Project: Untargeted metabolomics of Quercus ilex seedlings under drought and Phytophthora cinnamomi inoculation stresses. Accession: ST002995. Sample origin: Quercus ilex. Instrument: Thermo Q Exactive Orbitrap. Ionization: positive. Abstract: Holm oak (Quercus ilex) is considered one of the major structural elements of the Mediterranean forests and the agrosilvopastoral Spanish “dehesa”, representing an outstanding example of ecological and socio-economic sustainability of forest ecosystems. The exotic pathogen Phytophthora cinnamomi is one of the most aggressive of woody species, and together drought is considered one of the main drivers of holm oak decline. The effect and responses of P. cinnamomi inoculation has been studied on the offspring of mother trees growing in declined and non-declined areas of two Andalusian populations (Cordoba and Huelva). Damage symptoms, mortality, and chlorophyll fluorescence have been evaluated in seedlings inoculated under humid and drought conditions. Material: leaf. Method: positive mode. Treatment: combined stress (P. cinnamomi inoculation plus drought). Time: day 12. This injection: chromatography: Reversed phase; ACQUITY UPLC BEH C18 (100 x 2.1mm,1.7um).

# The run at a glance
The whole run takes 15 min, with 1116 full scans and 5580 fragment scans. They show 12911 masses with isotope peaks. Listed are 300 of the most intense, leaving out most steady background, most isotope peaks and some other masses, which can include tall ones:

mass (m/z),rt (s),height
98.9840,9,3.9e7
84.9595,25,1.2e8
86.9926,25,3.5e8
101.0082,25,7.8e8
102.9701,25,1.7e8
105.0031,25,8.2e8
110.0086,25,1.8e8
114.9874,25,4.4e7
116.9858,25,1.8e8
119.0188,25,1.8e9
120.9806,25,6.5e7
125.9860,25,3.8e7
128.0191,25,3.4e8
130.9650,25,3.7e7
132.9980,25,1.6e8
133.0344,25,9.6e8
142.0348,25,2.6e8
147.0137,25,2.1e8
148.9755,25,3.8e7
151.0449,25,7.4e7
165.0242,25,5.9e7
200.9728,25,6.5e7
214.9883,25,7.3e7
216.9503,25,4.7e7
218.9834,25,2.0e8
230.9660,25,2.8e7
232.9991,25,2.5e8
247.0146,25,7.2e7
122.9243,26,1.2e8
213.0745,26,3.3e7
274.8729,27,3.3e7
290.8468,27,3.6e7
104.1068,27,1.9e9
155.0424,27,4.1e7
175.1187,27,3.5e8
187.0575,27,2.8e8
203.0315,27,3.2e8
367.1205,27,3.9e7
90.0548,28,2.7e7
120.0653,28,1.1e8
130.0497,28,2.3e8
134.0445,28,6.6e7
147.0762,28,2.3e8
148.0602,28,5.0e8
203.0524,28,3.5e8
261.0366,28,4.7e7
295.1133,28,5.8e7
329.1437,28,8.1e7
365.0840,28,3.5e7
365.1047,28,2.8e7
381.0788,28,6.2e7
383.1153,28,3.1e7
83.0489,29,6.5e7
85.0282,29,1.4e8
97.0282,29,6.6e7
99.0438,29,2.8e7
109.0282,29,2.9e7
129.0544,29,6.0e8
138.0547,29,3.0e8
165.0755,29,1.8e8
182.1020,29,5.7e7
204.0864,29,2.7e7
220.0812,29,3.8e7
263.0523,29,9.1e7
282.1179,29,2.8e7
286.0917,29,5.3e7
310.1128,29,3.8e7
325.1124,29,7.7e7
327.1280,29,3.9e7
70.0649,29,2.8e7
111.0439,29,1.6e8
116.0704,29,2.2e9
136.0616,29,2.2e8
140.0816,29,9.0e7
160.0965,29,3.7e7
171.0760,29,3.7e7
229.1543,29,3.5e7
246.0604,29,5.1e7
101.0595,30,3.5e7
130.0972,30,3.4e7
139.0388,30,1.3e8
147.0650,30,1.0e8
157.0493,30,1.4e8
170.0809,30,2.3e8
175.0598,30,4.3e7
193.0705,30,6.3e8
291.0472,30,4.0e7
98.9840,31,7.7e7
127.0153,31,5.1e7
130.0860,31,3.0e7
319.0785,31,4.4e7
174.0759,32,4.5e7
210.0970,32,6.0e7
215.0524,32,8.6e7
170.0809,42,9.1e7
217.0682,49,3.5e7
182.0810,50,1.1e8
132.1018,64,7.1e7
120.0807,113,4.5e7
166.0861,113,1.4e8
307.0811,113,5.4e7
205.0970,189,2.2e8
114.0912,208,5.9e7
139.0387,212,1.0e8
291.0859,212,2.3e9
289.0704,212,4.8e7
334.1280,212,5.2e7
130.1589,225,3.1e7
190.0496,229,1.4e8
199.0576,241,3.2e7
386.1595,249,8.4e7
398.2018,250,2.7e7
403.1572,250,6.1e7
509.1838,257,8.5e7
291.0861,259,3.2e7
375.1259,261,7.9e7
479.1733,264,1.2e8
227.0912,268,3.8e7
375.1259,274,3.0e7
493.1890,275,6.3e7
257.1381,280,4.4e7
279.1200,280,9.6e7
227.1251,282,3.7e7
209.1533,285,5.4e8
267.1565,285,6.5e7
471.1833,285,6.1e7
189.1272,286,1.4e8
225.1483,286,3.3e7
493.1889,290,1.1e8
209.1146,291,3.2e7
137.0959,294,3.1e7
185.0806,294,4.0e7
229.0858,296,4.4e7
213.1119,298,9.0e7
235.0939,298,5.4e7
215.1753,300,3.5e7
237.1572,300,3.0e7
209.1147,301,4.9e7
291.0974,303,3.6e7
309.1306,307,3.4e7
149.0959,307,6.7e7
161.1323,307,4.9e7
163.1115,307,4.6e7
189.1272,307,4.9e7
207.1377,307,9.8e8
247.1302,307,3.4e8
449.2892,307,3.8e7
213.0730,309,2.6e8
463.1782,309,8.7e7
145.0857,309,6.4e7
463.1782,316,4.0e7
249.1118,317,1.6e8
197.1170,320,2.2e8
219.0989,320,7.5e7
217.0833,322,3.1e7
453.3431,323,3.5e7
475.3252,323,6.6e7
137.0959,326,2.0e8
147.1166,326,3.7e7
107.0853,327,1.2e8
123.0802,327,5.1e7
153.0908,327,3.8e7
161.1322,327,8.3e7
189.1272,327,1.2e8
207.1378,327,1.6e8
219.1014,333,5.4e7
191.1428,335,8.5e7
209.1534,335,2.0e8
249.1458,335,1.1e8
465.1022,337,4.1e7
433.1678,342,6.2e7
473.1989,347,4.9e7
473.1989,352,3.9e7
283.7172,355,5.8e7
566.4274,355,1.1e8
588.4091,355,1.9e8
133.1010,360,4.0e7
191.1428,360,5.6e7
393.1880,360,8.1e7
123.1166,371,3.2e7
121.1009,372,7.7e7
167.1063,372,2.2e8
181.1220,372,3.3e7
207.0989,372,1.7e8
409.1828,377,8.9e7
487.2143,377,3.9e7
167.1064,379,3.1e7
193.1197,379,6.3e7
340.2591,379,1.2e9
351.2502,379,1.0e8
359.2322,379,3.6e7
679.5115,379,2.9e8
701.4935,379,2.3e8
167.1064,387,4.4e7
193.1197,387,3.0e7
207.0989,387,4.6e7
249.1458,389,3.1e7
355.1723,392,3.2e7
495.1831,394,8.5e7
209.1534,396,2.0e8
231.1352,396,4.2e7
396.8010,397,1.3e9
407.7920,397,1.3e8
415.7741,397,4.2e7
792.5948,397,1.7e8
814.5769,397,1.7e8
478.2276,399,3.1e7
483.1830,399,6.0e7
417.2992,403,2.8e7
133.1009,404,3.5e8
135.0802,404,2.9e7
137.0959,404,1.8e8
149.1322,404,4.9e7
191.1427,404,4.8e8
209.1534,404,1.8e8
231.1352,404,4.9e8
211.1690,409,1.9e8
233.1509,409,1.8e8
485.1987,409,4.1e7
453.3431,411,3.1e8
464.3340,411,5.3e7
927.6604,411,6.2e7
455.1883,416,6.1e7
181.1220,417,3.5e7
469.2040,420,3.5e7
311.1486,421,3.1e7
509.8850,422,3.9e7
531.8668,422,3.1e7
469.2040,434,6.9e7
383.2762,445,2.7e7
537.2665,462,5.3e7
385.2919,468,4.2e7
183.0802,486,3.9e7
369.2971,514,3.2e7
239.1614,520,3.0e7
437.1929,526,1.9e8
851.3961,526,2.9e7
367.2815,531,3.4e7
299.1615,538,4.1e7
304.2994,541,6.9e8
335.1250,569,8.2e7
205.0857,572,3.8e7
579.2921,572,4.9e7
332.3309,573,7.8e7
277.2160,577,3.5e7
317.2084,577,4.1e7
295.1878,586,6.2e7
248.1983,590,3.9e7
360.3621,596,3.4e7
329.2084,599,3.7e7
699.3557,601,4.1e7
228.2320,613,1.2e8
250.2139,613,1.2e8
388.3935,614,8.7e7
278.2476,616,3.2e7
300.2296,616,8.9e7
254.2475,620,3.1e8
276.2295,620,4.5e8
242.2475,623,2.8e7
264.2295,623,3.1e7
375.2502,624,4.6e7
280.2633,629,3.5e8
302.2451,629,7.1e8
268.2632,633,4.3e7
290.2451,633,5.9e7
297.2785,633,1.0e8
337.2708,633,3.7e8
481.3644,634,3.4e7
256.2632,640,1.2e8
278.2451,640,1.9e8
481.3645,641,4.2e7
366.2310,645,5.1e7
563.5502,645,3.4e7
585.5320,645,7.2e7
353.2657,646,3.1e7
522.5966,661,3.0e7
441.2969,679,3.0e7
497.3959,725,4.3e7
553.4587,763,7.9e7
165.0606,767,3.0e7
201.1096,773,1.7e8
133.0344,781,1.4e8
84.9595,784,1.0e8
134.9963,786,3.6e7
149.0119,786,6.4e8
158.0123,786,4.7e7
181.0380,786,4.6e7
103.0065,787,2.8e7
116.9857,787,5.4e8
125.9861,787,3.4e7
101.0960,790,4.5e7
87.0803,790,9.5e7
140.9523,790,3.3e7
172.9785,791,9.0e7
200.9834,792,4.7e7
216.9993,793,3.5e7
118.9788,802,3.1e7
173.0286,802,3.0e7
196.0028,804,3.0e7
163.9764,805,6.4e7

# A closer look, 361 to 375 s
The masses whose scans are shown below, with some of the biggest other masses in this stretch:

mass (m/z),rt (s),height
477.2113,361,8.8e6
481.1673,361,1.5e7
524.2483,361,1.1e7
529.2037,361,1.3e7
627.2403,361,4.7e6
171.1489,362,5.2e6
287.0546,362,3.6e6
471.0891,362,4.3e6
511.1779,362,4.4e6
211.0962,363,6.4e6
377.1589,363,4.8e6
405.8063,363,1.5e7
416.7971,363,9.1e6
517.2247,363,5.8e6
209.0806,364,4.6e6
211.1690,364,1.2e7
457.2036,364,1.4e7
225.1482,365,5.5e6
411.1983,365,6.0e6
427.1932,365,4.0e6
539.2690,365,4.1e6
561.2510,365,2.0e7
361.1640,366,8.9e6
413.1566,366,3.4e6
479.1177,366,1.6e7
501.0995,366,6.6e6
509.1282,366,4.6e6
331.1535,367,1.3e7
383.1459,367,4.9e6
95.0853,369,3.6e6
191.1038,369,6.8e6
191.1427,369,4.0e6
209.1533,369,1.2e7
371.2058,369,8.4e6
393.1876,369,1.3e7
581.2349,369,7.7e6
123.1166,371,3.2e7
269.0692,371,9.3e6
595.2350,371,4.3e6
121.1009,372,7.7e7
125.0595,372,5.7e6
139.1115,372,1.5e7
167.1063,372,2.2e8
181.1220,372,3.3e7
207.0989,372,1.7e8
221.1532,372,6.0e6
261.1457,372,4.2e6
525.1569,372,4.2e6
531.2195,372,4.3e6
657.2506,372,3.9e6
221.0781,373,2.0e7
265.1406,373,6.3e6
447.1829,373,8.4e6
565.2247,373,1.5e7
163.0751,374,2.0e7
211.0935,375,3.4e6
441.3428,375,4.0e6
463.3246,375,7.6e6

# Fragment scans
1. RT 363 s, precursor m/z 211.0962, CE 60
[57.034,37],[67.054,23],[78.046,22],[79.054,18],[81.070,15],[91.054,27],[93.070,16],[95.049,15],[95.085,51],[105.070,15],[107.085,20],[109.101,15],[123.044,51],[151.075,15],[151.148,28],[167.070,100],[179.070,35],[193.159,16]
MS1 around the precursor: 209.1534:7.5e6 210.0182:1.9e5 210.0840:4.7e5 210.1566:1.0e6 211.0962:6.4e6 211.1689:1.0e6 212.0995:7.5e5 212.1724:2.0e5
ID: Peaks explained: 179.070 C10H11O3+, 167.070 C9H11O3+, 123.044 C7H7O2+, 95.085 C7H11+, 91.054 C7H7+, 57.034 C3H5O+. Composition C11H15O4+; not identified further.

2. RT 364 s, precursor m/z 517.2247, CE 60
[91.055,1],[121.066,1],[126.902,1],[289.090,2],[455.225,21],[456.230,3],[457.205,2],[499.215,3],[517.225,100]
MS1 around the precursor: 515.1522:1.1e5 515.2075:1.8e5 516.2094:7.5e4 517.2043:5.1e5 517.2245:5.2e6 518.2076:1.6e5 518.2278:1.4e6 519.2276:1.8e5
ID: Fragment formulas: 499.215 C22H36NaO11+, 457.205 C20H34NaO10+, 455.225 C21H36NaO9+. Ion C22H38NaO12+, likely [M+Na]+ of C22H38O12; structure open.

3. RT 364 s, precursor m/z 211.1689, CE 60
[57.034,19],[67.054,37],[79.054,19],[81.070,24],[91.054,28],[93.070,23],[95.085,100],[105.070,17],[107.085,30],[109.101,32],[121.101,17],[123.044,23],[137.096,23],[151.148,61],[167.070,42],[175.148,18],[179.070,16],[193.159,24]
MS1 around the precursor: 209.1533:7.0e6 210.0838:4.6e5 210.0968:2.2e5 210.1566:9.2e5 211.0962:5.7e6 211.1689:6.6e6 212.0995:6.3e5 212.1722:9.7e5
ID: Fragments: 151.148 C11H19+, 109.101 C8H13+, 107.085 C8H11+, 95.085 C7H11+, 91.054 C7H7+, 67.054 C5H7+. Composition C13H23O2+; not identified further.

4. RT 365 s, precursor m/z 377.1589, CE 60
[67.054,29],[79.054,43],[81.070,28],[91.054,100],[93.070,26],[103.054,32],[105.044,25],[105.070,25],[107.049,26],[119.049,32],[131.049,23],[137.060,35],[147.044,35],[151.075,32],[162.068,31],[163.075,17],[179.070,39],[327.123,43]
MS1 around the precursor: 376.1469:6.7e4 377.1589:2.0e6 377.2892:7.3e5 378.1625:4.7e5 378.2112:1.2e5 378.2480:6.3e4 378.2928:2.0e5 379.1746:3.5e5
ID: Fragments: 327.123 C19H19O5+, 179.070 C10H11O3+, 147.044 C9H7O2+, 137.060 C8H9O2+, 91.054 C7H7+, 79.054 C6H7+. Composition C20H25O7+; not identified further.

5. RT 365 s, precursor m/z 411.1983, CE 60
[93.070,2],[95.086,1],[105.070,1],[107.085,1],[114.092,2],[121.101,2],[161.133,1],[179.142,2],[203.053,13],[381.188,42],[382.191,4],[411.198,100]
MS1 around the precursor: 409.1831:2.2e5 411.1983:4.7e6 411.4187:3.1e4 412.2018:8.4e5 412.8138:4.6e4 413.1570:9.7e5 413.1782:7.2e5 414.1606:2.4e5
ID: Ion C19H32NaO8+, likely [M+Na]+ of C19H32O8; structure open.

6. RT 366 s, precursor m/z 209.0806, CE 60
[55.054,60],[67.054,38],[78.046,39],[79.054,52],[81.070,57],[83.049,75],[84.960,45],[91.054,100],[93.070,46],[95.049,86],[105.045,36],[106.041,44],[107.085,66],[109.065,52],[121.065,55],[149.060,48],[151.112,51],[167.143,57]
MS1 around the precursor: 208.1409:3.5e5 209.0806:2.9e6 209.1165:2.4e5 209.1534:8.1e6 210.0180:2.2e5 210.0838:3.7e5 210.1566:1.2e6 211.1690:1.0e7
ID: Fragments: 95.049 C6H7O+, 91.054 C7H7+. Composition C11H13O4+; not identified further.

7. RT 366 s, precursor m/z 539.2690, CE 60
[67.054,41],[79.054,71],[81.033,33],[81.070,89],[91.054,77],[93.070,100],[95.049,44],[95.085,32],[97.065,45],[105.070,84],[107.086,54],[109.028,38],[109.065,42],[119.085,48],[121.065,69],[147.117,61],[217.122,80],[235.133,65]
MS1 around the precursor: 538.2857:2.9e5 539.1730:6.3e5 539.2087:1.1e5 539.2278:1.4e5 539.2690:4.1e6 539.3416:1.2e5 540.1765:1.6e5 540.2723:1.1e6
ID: Tentative composition C24H43O13+.

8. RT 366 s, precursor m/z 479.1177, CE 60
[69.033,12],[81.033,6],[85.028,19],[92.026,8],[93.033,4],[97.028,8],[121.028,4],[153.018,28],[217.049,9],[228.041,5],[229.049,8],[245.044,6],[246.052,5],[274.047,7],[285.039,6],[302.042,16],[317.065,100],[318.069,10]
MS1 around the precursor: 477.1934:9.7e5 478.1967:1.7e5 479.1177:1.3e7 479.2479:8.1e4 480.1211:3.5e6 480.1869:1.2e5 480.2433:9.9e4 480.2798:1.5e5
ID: Losses: C6H10O5 (an anhydrohexose) to 317.065. Marker ions: 153.018 flavonoid A-ring RDA ion (1,3A+). [M+H]+ of Isorhamnetin-3-O-glucoside (C22H22O12); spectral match. c1(O)cc(O)c2c(=O)c(OC3OC(CO)C(O)C(O)C3O)c(-c3ccc(O)c(OC)c3)oc2c1 Stereochemistry is not determined.

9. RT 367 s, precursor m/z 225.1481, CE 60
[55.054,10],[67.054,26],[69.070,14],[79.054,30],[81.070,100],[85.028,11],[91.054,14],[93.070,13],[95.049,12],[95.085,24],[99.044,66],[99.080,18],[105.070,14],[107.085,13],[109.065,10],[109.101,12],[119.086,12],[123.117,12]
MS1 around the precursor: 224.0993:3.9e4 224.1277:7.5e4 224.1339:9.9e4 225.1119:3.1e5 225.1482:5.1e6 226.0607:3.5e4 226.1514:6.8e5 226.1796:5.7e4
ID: Assigned ions: 99.080 C6H11O+, 99.044 C5H7O2+, 95.085 C7H11+, 81.070 C6H9+, 79.054 C6H7+, 67.054 C5H7+. Composition C13H21O3+; not identified further.

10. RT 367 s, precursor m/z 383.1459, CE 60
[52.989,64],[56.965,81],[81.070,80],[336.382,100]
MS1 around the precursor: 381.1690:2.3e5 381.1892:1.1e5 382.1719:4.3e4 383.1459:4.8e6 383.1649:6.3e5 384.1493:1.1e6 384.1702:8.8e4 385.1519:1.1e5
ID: Tentative composition C20H24NaO6+. A better scan would help confirm this.

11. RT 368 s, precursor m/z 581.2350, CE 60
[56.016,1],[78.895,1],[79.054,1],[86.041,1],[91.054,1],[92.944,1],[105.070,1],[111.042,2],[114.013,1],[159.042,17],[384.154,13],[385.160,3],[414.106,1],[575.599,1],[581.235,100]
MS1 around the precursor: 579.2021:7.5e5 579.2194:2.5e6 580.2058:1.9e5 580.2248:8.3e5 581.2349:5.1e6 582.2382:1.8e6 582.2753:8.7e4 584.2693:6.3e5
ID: Peaks explained: 159.042 C8H8NaO2+, 111.042 C4H8NaO2+, 105.070 C8H9+, 91.054 C7H7+, 79.054 C6H7+. Ion C30H38NaO10+, likely [M+Na]+ of C30H38O10; structure open.
Possible structures for C30H38O10 [M+Na]+ (probability): COc1cc(CC(CO)C(CO)Cc2ccc(OC(CO)C(O)c3ccc(O)c(OC)c3)c(OC)c2)ccc1O 0.51 | none of these 0.49

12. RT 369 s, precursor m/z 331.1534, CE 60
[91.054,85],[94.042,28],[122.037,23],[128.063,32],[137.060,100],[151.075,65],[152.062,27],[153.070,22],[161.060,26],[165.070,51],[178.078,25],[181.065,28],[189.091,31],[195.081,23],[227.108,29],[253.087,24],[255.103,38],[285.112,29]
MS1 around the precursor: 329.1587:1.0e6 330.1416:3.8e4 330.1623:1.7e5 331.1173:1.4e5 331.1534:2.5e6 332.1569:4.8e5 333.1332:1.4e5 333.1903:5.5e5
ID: Fragments: 165.070 C13H9+, 151.075 C9H11O2+, 137.060 C8H9O2+, 91.054 C7H7+. Ion C19H23O5+, likely [M+H]+ of C19H22O5; structure open.

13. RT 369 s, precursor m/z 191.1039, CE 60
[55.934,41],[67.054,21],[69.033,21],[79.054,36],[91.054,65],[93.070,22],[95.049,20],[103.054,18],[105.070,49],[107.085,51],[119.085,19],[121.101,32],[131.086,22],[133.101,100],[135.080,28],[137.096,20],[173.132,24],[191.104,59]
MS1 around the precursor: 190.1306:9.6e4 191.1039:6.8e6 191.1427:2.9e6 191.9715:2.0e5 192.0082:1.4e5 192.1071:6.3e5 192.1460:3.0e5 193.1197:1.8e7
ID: Formula candidates: C10H16NaO2+ 0.18. By mass alone: 135.080 C9H11O+, 121.101 C9H13+, 107.085 C8H11+, 93.070 C7H9+, 79.054 C6H7+.

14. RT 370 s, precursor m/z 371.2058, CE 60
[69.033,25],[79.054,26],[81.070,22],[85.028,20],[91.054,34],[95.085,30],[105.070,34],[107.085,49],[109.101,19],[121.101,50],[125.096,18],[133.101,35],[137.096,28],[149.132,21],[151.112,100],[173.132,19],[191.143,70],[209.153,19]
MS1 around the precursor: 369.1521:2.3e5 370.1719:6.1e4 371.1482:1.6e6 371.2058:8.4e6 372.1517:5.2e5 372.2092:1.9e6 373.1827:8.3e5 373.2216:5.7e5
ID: Fragments: 191.143 C13H19O+, 151.112 C10H15O+, 121.101 C9H13+, 107.085 C8H11+. Composition C19H31O7+; not identified further.

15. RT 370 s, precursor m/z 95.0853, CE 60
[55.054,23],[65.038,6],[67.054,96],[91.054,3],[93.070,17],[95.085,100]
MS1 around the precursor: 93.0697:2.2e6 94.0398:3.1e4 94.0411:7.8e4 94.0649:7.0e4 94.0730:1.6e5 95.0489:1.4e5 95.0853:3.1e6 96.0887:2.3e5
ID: Assigned product ions: 67.054 C5H7+, 55.054 C4H7+. Composition C7H11+; not identified further.

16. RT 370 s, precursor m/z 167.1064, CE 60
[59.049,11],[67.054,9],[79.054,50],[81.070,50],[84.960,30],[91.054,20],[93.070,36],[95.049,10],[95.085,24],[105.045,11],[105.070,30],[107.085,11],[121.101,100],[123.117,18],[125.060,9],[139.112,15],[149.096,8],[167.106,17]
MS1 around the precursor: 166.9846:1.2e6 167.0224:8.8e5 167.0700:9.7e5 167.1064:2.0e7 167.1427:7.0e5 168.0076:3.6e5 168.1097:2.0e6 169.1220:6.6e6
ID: Fragments: 121.101 C9H13+, 105.070 C8H9+, 95.085 C7H11+, 93.070 C7H9+, 81.070 C6H9+, 79.054 C6H7+. Ion C10H15O2+, likely [M+H]+ of C10H14O2; structure open.

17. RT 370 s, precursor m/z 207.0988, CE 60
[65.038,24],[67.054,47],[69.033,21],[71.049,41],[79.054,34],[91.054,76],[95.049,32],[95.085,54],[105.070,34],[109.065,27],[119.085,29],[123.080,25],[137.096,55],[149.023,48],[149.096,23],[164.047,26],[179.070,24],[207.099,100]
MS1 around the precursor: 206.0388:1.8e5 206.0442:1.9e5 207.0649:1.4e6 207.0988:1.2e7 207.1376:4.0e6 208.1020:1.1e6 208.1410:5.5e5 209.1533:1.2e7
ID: Composition C10H16NaO3+; not identified further. Another ion of the same compound would help confirm this.

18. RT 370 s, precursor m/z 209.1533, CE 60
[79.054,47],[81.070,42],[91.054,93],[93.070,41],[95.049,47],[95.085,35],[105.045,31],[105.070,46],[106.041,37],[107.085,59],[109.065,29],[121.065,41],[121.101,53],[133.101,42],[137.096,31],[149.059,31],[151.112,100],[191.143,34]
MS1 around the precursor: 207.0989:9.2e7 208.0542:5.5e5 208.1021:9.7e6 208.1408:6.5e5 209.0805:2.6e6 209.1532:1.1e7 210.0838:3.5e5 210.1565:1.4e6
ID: Assigned ions: 151.112 C10H15O+, 121.101 C9H13+, 107.085 C8H11+, 95.049 C6H7O+, 91.054 C7H7+, 79.054 C6H7+. Composition C13H21O2+; not identified further.

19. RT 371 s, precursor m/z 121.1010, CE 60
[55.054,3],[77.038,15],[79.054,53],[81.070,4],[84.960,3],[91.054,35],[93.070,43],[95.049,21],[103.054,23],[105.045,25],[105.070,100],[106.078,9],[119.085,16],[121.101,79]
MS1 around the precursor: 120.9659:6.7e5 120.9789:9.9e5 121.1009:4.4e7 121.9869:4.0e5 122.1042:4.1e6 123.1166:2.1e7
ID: Appears at about the same time as scan 16, whose fragments include this mass, so it may be a piece broken off in the ion source. Going by this scan only: Peaks explained: 105.070 C8H9+, 79.054 C6H7+. Composition C9H13+; not identified further. Class: Benzene and substituted derivatives.

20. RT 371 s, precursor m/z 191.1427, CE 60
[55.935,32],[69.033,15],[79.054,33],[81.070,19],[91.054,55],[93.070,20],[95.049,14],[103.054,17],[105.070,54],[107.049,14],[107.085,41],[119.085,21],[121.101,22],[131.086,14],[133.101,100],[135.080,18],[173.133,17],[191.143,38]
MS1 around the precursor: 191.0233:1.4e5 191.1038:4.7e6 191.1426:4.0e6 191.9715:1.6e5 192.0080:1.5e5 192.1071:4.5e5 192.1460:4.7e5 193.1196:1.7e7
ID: Fragment formulas: 133.101 C10H13+, 91.054 C7H7+. Composition C13H19O+; not identified further.

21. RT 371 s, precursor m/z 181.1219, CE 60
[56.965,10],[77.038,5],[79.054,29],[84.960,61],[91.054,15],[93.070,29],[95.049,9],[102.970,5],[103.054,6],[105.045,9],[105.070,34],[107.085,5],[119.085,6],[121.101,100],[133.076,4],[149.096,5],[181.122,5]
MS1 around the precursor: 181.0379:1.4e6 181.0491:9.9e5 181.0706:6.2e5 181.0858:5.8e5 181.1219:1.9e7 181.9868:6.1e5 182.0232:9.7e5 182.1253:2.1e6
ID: Fragment formulas: 121.101 C9H13+, 105.070 C8H9+, 79.054 C6H7+. Composition C11H17O2+; not identified further.

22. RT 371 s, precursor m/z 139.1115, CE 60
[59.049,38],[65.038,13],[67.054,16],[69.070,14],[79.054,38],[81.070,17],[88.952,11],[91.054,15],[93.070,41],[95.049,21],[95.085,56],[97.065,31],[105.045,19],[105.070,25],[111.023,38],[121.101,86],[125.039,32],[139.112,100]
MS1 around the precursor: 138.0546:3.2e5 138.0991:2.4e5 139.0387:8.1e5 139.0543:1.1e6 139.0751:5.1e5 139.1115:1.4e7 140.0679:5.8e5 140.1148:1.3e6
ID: Elutes with scan 16, which has this ion among its fragments, so it may be a piece broken off in the ion source. Without that clue: Fragments: 121.101 C9H13+, 95.085 C7H11+, 93.070 C7H9+. Composition C9H15O+; not identified further.

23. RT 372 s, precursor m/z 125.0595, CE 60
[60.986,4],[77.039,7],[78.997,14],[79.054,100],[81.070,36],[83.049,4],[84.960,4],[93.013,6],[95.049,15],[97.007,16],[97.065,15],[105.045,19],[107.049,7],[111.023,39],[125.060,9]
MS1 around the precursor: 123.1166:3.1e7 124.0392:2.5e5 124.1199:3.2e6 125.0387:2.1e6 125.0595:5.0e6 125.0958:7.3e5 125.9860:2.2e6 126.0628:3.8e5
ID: Assigned ions: 97.065 C6H9O+, 95.049 C6H7O+, 81.070 C6H9+, 79.054 C6H7+. Composition C7H9O2+; not identified further.

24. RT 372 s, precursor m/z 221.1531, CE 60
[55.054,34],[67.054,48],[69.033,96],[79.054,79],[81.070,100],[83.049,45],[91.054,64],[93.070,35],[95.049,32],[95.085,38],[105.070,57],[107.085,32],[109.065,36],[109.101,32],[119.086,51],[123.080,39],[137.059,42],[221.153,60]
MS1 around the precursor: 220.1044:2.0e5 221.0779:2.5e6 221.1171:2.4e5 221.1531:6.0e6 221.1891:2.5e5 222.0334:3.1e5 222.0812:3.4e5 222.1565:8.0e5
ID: Peaks explained: 91.054 C7H7+, 81.070 C6H9+, 79.054 C6H7+, 69.033 C4H5O+. Composition C14H21O2+; not identified further.

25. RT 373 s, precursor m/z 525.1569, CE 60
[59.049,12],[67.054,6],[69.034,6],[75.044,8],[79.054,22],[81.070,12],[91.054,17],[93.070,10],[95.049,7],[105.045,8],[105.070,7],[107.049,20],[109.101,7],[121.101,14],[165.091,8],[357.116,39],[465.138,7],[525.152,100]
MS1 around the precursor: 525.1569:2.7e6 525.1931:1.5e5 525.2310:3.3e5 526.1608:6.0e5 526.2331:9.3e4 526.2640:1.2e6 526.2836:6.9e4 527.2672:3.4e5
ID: Formula candidates: C22H30NaO13+ 0.56. Top candidate: [M+Na]+ of C22H30O13. If C22H30NaO13+: assigned product ions: 357.116 C14H22NaO9+, 107.049 C7H7O+, 91.054 C7H7+, 79.054 C6H7+.

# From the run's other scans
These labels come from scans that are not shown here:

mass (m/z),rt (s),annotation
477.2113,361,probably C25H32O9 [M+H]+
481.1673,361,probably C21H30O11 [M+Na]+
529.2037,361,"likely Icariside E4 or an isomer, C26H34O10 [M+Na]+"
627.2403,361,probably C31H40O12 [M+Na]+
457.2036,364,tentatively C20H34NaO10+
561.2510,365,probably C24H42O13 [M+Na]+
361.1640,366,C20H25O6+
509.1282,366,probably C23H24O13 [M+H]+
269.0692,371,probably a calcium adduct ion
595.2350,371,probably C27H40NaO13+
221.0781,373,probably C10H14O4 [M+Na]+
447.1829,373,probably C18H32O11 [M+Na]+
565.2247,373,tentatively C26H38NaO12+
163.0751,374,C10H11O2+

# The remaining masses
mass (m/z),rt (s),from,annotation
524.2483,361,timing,probably [M+NH4]+ of the molecule that gives 529.2037 (likely Icariside E4 or an isomer)
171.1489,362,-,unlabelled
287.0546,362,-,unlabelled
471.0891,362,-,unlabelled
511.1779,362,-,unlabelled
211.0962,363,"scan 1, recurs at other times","C11H15O4+ (perhaps background, or a peak's tail)"
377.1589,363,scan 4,C20H25O7+
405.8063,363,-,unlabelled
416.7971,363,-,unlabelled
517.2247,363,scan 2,probably C22H38O12 [M+Na]+
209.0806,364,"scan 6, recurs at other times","C11H13O4+ (perhaps background, or a peak's tail)"
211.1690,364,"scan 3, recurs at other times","C13H23O2+ (perhaps background, or a peak's tail)"
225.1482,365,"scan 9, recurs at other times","C13H21O3+ (perhaps background, or a peak's tail)"
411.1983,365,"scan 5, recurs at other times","probably C19H32O8 [M+Na]+ (perhaps background, or a peak's tail)"
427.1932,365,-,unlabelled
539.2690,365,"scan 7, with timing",probably [M+H]+ of the molecule that gives 561.2510 (C24H42O13)
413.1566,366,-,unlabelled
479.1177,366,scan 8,"putatively Isorhamnetin-3-O-glucoside or an isomer, C22H22O12 [M+H]+"
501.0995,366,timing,probably [M+Na]+ of the molecule that gives 479.1177 (putatively Isorhamnetin-3-O-glucoside or an isomer)
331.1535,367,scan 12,probably C19H22O5 [M+H]+
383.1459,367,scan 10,tentatively C20H24NaO6+
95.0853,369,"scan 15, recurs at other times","C7H11+ (perhaps background, or a peak's tail)"
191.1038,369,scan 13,unlabelled
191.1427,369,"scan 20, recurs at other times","C13H19O+ (perhaps background, or a peak's tail)"
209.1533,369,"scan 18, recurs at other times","C13H21O2+ (perhaps background, or a peak's tail)"
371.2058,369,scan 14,C19H31O7+
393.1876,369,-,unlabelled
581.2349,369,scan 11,probably C30H38O10 [M+Na]+
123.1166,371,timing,probably an in-source fragment of the molecule that gives 167.1063 (C10H14O2)
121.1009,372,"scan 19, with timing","C9H13+, probably an in-source fragment of the molecule that gives 167.1063 (C10H14O2)"
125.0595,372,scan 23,C7H9O2+
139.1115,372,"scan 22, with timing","C9H15O+, probably an in-source fragment of the molecule that gives 167.1063 (C10H14O2)"
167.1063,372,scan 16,probably C10H14O2 [M+H]+
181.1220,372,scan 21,C11H17O2+
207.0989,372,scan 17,probably C10H16NaO3+
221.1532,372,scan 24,C14H21O2+
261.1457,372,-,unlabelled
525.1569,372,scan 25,unlabelled
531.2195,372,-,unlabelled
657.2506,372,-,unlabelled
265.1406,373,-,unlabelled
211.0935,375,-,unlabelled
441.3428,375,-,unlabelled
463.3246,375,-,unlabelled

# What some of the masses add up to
- At 361 s, 2 masses probably come from one molecule, likely Icariside E4 or an isomer (C26H34O10): 529.2037 [M+Na]+ and 524.2483 [M+NH4]+.
- At 365 s, 2 masses probably come from one molecule, C24H42O13: 561.2510 [M+Na]+ and 539.2690 [M+H]+.
- At 366 s, 2 masses probably come from one molecule, putatively Isorhamnetin-3-O-glucoside or an isomer (C22H22O12): 479.1177 [M+H]+ and 501.0995 [M+Na]+.
- At 372 s, 4 masses probably come from one molecule, C10H14O2: 167.1063 [M+H]+, 121.1009 fragment, 123.1166 fragment and 139.1115 fragment.